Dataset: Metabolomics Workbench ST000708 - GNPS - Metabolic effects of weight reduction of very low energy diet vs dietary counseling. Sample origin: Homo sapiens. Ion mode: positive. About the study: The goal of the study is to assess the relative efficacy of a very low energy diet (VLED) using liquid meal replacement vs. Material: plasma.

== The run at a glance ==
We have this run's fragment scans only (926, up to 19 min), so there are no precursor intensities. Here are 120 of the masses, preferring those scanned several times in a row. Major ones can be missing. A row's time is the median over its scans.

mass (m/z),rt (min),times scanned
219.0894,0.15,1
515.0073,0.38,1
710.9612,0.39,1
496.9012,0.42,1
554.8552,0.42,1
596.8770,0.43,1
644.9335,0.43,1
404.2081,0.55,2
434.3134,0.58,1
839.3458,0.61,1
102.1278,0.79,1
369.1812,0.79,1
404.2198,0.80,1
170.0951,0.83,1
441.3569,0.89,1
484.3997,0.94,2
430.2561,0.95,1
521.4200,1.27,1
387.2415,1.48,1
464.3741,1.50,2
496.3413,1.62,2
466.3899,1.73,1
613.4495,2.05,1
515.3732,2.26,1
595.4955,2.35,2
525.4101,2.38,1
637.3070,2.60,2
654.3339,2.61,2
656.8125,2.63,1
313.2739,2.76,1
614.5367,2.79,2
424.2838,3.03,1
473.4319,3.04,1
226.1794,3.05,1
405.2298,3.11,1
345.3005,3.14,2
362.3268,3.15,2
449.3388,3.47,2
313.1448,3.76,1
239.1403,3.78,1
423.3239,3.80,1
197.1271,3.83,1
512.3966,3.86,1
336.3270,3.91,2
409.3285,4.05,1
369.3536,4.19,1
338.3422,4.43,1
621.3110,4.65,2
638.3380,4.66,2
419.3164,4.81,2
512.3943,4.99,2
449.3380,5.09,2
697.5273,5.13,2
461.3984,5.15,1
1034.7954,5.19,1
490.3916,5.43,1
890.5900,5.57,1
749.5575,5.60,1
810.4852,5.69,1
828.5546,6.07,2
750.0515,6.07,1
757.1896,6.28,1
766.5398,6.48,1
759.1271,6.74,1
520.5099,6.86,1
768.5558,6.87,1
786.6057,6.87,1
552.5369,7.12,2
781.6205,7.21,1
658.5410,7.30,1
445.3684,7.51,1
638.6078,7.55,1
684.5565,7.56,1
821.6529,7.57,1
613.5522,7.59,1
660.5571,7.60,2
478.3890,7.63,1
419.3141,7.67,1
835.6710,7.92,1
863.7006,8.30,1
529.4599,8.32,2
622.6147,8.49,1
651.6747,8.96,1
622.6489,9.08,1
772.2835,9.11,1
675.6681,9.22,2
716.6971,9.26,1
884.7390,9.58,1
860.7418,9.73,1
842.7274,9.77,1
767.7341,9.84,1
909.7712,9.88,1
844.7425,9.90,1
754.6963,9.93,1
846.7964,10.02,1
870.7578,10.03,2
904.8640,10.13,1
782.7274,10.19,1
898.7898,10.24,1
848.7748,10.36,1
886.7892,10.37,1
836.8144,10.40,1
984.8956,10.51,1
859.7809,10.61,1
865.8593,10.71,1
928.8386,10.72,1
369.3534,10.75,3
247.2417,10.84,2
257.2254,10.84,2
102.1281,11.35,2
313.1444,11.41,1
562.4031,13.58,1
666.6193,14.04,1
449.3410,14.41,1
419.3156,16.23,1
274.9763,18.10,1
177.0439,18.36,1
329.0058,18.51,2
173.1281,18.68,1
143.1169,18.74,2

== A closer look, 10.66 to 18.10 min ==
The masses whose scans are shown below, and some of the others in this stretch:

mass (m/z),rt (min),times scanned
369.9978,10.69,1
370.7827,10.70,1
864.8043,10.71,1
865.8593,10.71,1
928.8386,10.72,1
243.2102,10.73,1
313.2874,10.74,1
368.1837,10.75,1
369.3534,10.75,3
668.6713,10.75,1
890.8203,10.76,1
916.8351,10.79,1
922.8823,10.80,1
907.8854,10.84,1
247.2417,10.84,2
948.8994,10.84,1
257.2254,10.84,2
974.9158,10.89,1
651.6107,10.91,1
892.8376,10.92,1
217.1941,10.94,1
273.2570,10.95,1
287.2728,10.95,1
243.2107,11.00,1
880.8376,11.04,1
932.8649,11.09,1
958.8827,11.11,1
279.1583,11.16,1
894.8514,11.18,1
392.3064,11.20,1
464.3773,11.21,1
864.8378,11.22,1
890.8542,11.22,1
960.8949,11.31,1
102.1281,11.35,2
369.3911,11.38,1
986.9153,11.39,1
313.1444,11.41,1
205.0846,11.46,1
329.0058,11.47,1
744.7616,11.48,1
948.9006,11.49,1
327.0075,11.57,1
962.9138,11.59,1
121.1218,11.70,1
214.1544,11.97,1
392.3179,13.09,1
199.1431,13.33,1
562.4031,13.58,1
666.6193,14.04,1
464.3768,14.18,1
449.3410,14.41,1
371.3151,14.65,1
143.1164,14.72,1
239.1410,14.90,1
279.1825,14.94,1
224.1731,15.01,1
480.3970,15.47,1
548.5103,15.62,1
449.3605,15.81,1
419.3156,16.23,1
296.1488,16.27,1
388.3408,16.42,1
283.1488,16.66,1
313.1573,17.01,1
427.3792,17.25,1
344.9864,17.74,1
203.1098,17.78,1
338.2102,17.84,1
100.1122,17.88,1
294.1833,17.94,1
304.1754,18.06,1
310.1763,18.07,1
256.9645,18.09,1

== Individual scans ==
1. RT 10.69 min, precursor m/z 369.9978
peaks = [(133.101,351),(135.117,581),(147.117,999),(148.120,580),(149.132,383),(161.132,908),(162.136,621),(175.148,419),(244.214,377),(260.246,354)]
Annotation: By mass alone: 161.132 C12H17+, 149.132 C11H17+, 147.117 C11H15+, 135.117 C10H15+, 133.101 C10H13+.

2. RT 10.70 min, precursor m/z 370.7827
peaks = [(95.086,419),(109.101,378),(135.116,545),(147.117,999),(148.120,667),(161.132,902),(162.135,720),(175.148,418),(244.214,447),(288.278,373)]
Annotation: By mass alone: 161.132 C12H17+, 147.117 C11H15+, 135.116 C10H15+, 109.101 C8H13+, 95.086 C7H11+.

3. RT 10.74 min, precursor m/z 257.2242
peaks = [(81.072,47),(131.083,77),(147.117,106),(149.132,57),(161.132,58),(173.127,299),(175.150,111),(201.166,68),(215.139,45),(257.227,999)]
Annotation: By mass alone: 149.132 C11H17+.

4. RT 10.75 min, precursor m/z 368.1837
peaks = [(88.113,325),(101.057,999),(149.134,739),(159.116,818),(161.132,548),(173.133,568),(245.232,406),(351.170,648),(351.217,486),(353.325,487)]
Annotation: By mass alone: 173.133 C13H17+, 161.132 C12H17+, 88.113 C5H14N+.

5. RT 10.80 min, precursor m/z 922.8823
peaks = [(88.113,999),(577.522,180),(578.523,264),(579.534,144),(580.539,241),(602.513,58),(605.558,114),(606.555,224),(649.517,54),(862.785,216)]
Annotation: Ion formula probably C58H116NO6+. A better scan would help confirm this.
Fragment ions: 579.534 C37H71O4+

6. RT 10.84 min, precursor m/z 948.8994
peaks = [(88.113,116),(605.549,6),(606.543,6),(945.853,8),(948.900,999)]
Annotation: Ion formula probably C60H118NO6+. A better scan would help confirm this.

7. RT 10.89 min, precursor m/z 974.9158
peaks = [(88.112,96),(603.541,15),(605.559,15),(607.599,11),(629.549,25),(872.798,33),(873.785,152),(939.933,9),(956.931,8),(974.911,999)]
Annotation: Ion formula probably C62H120NO6+.
Fragment ions: 974.911 C62H120NO6+ precursor; 873.785 C56H105O6+; 607.599 C40H79O3+

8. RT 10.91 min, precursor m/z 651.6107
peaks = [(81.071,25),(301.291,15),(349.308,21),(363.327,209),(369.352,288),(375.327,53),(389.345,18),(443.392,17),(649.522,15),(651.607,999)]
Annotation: A weak lead: CE 18:1, C45H78O2, [M+H]+.
Fragment ions: 651.607 C45H79O2+ precursor; 375.327 C25H43O2+; 369.352 C27H45+; 363.327 C24H43O2+; 349.308 C23H41O2+

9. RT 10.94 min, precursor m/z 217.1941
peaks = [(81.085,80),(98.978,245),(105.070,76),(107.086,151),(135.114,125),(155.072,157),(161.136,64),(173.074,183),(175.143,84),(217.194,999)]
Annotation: By mass alone: 107.086 C8H11+, 105.070 C8H9+.

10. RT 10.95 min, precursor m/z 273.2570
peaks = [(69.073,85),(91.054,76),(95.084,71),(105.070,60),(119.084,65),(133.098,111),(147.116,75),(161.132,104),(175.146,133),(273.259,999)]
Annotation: Ion formula C20H33+; adduct and structure open. A better scan would help confirm this.

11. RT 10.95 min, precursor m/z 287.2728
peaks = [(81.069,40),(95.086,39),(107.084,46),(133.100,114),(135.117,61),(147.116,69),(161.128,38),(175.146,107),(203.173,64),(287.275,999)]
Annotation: Ion formula probably C21H35+. A better scan would help confirm this.

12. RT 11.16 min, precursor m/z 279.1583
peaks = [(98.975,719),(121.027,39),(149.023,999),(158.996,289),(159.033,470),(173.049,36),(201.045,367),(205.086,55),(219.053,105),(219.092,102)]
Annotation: Reads as calcium adduct ion (CaC10H27N2O4+).

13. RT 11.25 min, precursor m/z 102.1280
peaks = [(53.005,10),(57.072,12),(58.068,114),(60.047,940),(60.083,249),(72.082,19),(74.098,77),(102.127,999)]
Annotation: Ion formula probably C6H16N+. Much of the strong signal is not assigned to this ion.

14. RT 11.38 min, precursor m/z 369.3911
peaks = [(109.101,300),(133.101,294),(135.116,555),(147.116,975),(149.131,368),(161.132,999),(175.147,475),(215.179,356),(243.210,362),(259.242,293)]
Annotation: By mass alone: 147.116 C11H15+, 135.116 C10H15+, 133.101 C10H13+, 109.101 C8H13+.

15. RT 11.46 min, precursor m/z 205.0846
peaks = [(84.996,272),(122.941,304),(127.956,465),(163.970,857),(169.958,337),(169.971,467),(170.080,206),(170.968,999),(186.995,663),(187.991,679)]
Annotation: Reads as inorganic or metal-containing ion. A better scan would help confirm this.

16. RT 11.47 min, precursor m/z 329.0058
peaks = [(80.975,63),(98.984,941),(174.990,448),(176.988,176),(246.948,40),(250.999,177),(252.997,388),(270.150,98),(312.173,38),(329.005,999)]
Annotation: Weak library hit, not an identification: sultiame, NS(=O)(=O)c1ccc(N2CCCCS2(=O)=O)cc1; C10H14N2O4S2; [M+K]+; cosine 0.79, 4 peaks. Tentative formulas, best first: C6H11N4O8P2+, score 0.17.

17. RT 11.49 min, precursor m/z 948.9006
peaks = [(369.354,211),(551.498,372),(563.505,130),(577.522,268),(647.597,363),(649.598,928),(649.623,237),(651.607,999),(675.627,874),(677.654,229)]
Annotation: Ion formula probably C60H118NO6+.
Fragment ions: 675.627 C44H83O4+; 647.597 C42H79O4+; 577.522 C37H69O4+; 563.505 C36H67O4+

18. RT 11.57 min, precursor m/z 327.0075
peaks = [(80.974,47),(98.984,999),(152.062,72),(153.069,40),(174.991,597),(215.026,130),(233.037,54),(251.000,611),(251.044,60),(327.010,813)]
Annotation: Ion formula probably C9H19Cl3O4P+. A better scan would help confirm this.
Ranked candidates for C9H18Cl3O4P [M+H]+: 24% Tris(2-chloropropyl) phosphate, CC(Cl)COP(=O)(OCC(C)Cl)OCC(C)Cl; 10% Tris(1-chloro-2-propyl)phosphate, CC(CCl)OP(=O)(OC(C)CCl)OC(C)CCl; 4% bis(1-chloropropan-2-yl) 2-chloropropyl phosphate, CC(Cl)COP(=O)(OC(C)CCl)OC(C)CCl; 3% 1-chloropropan-2-yl bis(2-chloropropyl) phosphate, CC(Cl)COP(=O)(OCC(C)Cl)OC(C)CCl; 3% Tris(3-chloropropyl) phosphate, O=P(OCCCCl)(OCCCCl)OCCCCl; 56% something else

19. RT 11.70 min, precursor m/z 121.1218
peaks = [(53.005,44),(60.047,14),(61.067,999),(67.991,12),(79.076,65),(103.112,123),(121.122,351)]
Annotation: Ion formula probably C6H17O2+. Much of the strong signal is not assigned to this ion.

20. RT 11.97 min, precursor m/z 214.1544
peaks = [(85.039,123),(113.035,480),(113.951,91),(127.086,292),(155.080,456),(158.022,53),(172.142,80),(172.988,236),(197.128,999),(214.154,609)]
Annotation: Precursor loses NH3 to 197.128, C3H9N to 155.080. By mass alone: 85.039 C3H5N2O+.

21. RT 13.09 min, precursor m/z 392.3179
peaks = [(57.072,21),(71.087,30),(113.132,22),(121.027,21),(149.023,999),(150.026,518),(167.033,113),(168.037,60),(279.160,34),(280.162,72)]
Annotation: Ion formula probably C24H42NO3+. The call may need more than this one scan.
Fragment ions: 149.023 C8H5O3+

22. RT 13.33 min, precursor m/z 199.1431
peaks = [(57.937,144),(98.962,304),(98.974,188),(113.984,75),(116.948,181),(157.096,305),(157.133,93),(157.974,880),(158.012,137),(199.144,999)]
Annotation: Precursor loses C2H2O to 157.133, C3H6 to 157.096.

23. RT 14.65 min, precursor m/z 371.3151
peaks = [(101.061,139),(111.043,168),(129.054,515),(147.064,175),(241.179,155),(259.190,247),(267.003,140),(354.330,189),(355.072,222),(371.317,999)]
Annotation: Ion C22H43O4+, likely [M+H]+ of C22H42O4; structure open. Likely class: Fatty Acyls.
Fragment ions: 371.317 C22H43O4+ precursor; 259.190 C14H27O4+; 241.179 C14H25O3+; 147.064 C6H11O4+; 129.054 C6H9O3+; 111.043 C6H7O2+; 101.061 C5H9O2+

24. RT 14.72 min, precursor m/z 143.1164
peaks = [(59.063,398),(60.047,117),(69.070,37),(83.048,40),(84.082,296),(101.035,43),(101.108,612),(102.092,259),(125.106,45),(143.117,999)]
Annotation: By mass alone: 101.108 C5H13N2+, 69.070 C5H9+.

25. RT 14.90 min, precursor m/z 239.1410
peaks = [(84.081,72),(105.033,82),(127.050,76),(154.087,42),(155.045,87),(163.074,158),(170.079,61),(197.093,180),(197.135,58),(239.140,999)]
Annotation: Tentative formulas, best first: C12H19N2O3+, score 0.14. Precursor loses C3H6 to 197.093. By mass alone: 154.087 C8H12NO2+, 84.081 C5H10N+. Commonly read as 84.081 (lysine or pipecolate immonium), though other structures fit.

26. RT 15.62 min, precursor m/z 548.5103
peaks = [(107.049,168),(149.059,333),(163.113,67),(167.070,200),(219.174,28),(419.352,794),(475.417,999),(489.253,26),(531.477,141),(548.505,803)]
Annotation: Likely Irganox 1076, CCCCCCCCCCCCCCCCCCOC(=O)CCc1cc(C(C)(C)C)c(O)c(C(C)(C)C)c1 or a close isomer (C35H62O3, [M+NH4]+). Likely class: Fatty Acyls.
Ranked candidates for C35H62O3 [M+NH4]+: 41% Irganox 1076, CCCCCCCCCCCCCCCCCCOC(=O)CCc1cc(C(C)(C)C)c(O)c(C(C)(C)C)c1; 59% something else
Fragment ions: 548.505 C35H66NO3+ precursor; 531.477 C35H63O3+ loss of NH3; 475.417 C31H55O3+ loss of C4H11N; 419.352 C27H47O3+; 167.070 C9H11O3+; 149.059 C9H9O2+; 107.049 C7H7O+

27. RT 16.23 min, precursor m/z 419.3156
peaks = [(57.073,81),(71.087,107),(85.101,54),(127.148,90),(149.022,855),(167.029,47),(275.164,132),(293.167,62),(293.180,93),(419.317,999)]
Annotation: Ion C26H43O4+, likely [M+H]+ of C26H42O4; structure open. A better scan would help confirm this.
Ranked candidates for C26H42O4 [M+H]+: 25% Diisononyl phthalate, CC(C)CCCCCCOC(=O)c1ccccc1C(=O)OCCCCCCC(C)C; 6% Dinonyl phthalate, CCCCCCCCCOC(=O)c1ccccc1C(=O)OCCCCCCCCC; 5% bis(4,5-dimethylheptyl) benzene-1,2-dicarboxylate, CCC(C)C(C)CCCOC(=O)c1ccccc1C(=O)OCCCC(C)C(C)CC; 4% Octyl decyl phthalate, CCCCCCCCCCOC(=O)c1ccccc1C(=O)OCCCCCCCC; 4% bis(5-ethylheptyl) benzene-1,2-dicarboxylate, CCC(CC)CCCCOC(=O)c1ccccc1C(=O)OCCCCC(CC)CC; 56% something else
Fragment ions: 419.317 C26H43O4+ precursor; 275.164 C17H23O3+; 149.022 C8H5O3+; 127.148 C9H19+; 85.101 C6H13+

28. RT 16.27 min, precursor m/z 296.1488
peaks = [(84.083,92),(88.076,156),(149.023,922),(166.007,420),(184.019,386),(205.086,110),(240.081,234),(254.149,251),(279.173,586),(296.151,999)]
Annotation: Precursor loses C3H9NO2 to 205.086. By mass alone: 88.076 C4H10NO+.

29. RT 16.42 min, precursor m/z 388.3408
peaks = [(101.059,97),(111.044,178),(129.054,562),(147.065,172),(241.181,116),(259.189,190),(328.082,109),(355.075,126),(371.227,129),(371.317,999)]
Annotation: Likely Di(2-ethylhexyl) adipate, CCCCC(CC)COC(=O)CCCCC(=O)OCC(CC)CCCC (C22H42O4, [M+NH4]+). Likely class: Fatty Acyls.
Ranked candidates for C22H42O4 [M+NH4]+: 83% Di(2-ethylhexyl) adipate, CCCCC(CC)COC(=O)CCCCC(=O)OCC(CC)CCCC; 7% Dioctyl adipate, CCCCCCCCOC(=O)CCCCC(=O)OCCCCCCCC; 10% something else
Fragment ions: 371.317 C22H43O4+ loss of NH3; 259.189 C14H27O4+; 147.065 C6H11O4+; 129.054 C6H9O3+; 111.044 C6H7O2+; 101.059 C5H9O2+

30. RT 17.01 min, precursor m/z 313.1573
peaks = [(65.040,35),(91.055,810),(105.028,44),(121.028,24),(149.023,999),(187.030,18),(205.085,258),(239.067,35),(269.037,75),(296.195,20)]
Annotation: Tentative formulas, best first: C16H26O4P+, score 0.59; C18H21N2O3+, score 0.33. The first would be C16H25O4P as [M+H]+. By mass alone: 91.055 C7H7+. Commonly read as 91.055 (benzyl or tropylium), though other structures fit.

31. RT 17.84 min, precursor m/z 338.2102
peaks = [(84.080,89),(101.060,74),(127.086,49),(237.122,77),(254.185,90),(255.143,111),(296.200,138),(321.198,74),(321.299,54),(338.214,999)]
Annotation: By mass alone: 101.060 C5H9O2+, 84.080 C5H10N+. Commonly read as 84.080 (lysine or pipecolate immonium), though other structures fit.

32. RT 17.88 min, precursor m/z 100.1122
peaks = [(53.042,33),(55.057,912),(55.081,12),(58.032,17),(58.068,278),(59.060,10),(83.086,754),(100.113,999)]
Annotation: Ion formula C6H14N+; adduct and structure open. A better scan would help confirm this.

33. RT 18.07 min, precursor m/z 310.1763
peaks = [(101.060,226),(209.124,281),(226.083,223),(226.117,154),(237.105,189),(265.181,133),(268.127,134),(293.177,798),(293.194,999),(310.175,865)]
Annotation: Precursor loses C3H6 to 268.127. By mass alone: 101.060 C5H9O2+.

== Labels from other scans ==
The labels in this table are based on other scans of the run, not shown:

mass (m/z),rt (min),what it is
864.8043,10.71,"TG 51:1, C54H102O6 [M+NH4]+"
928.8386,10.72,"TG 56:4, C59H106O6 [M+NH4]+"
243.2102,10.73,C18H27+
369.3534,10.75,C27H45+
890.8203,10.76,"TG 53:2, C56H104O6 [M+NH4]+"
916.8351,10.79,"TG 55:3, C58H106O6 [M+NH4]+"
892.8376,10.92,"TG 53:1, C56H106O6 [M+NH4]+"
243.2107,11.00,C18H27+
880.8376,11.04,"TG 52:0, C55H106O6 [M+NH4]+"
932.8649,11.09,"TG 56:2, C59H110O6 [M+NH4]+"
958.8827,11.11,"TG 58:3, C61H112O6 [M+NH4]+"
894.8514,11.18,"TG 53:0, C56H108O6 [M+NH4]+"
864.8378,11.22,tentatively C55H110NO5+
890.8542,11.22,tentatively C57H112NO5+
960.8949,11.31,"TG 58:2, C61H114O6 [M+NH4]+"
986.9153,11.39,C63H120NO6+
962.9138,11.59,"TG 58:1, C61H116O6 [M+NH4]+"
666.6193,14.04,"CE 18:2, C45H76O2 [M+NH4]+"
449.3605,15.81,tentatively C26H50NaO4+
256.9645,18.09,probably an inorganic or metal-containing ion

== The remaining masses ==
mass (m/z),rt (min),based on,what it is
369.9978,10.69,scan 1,unassigned
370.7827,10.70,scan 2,unassigned
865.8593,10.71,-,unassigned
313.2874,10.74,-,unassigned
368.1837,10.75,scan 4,unassigned
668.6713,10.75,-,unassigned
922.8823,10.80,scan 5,tentatively C58H116NO6+
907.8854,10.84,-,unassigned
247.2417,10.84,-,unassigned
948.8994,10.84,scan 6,tentatively C60H118NO6+
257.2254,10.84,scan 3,unassigned
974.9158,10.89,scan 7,tentatively C62H120NO6+
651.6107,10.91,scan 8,"tentatively CE 18:1, C45H78O2 [M+H]+"
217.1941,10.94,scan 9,unassigned
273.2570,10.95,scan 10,probably C20H33+
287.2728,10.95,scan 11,tentatively C21H35+
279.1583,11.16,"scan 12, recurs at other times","probably a calcium adduct ion (perhaps background, or a peak's tail)"
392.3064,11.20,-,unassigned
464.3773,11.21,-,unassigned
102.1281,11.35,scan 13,tentatively C6H16N+ (the spectrum may be mixed)
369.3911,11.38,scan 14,unassigned
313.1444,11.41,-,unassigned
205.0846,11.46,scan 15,probably an inorganic or metal-containing ion
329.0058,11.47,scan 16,unassigned
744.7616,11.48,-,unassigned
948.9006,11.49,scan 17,tentatively C60H118NO6+
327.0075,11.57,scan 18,tentatively C9H19Cl3O4P+
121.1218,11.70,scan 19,tentatively C6H17O2+ (the spectrum may be mixed)
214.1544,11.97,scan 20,unassigned
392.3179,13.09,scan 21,tentatively C24H42NO3+
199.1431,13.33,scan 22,unassigned
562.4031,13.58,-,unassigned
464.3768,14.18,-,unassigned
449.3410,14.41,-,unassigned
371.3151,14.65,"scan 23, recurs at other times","probably C22H42O4 [M+H]+ (perhaps background, or a peak's tail)"
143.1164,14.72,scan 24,unassigned
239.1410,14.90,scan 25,unassigned
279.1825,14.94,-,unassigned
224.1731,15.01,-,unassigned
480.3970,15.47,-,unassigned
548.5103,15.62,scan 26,"likely Irganox 1076 or an isomer, C35H62O3 [M+NH4]+, usually a lab contaminant"
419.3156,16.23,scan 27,probably C26H42O4 [M+H]+
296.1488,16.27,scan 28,unassigned
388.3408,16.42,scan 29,"likely Di(2-ethylhexyl) adipate, C22H42O4 [M+NH4]+, usually a lab contaminant"
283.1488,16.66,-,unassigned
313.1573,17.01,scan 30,unassigned
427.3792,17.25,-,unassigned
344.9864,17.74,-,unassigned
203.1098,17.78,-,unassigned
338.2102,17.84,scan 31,unassigned
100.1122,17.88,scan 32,probably C6H14N+
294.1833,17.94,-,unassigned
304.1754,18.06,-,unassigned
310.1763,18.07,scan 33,unassigned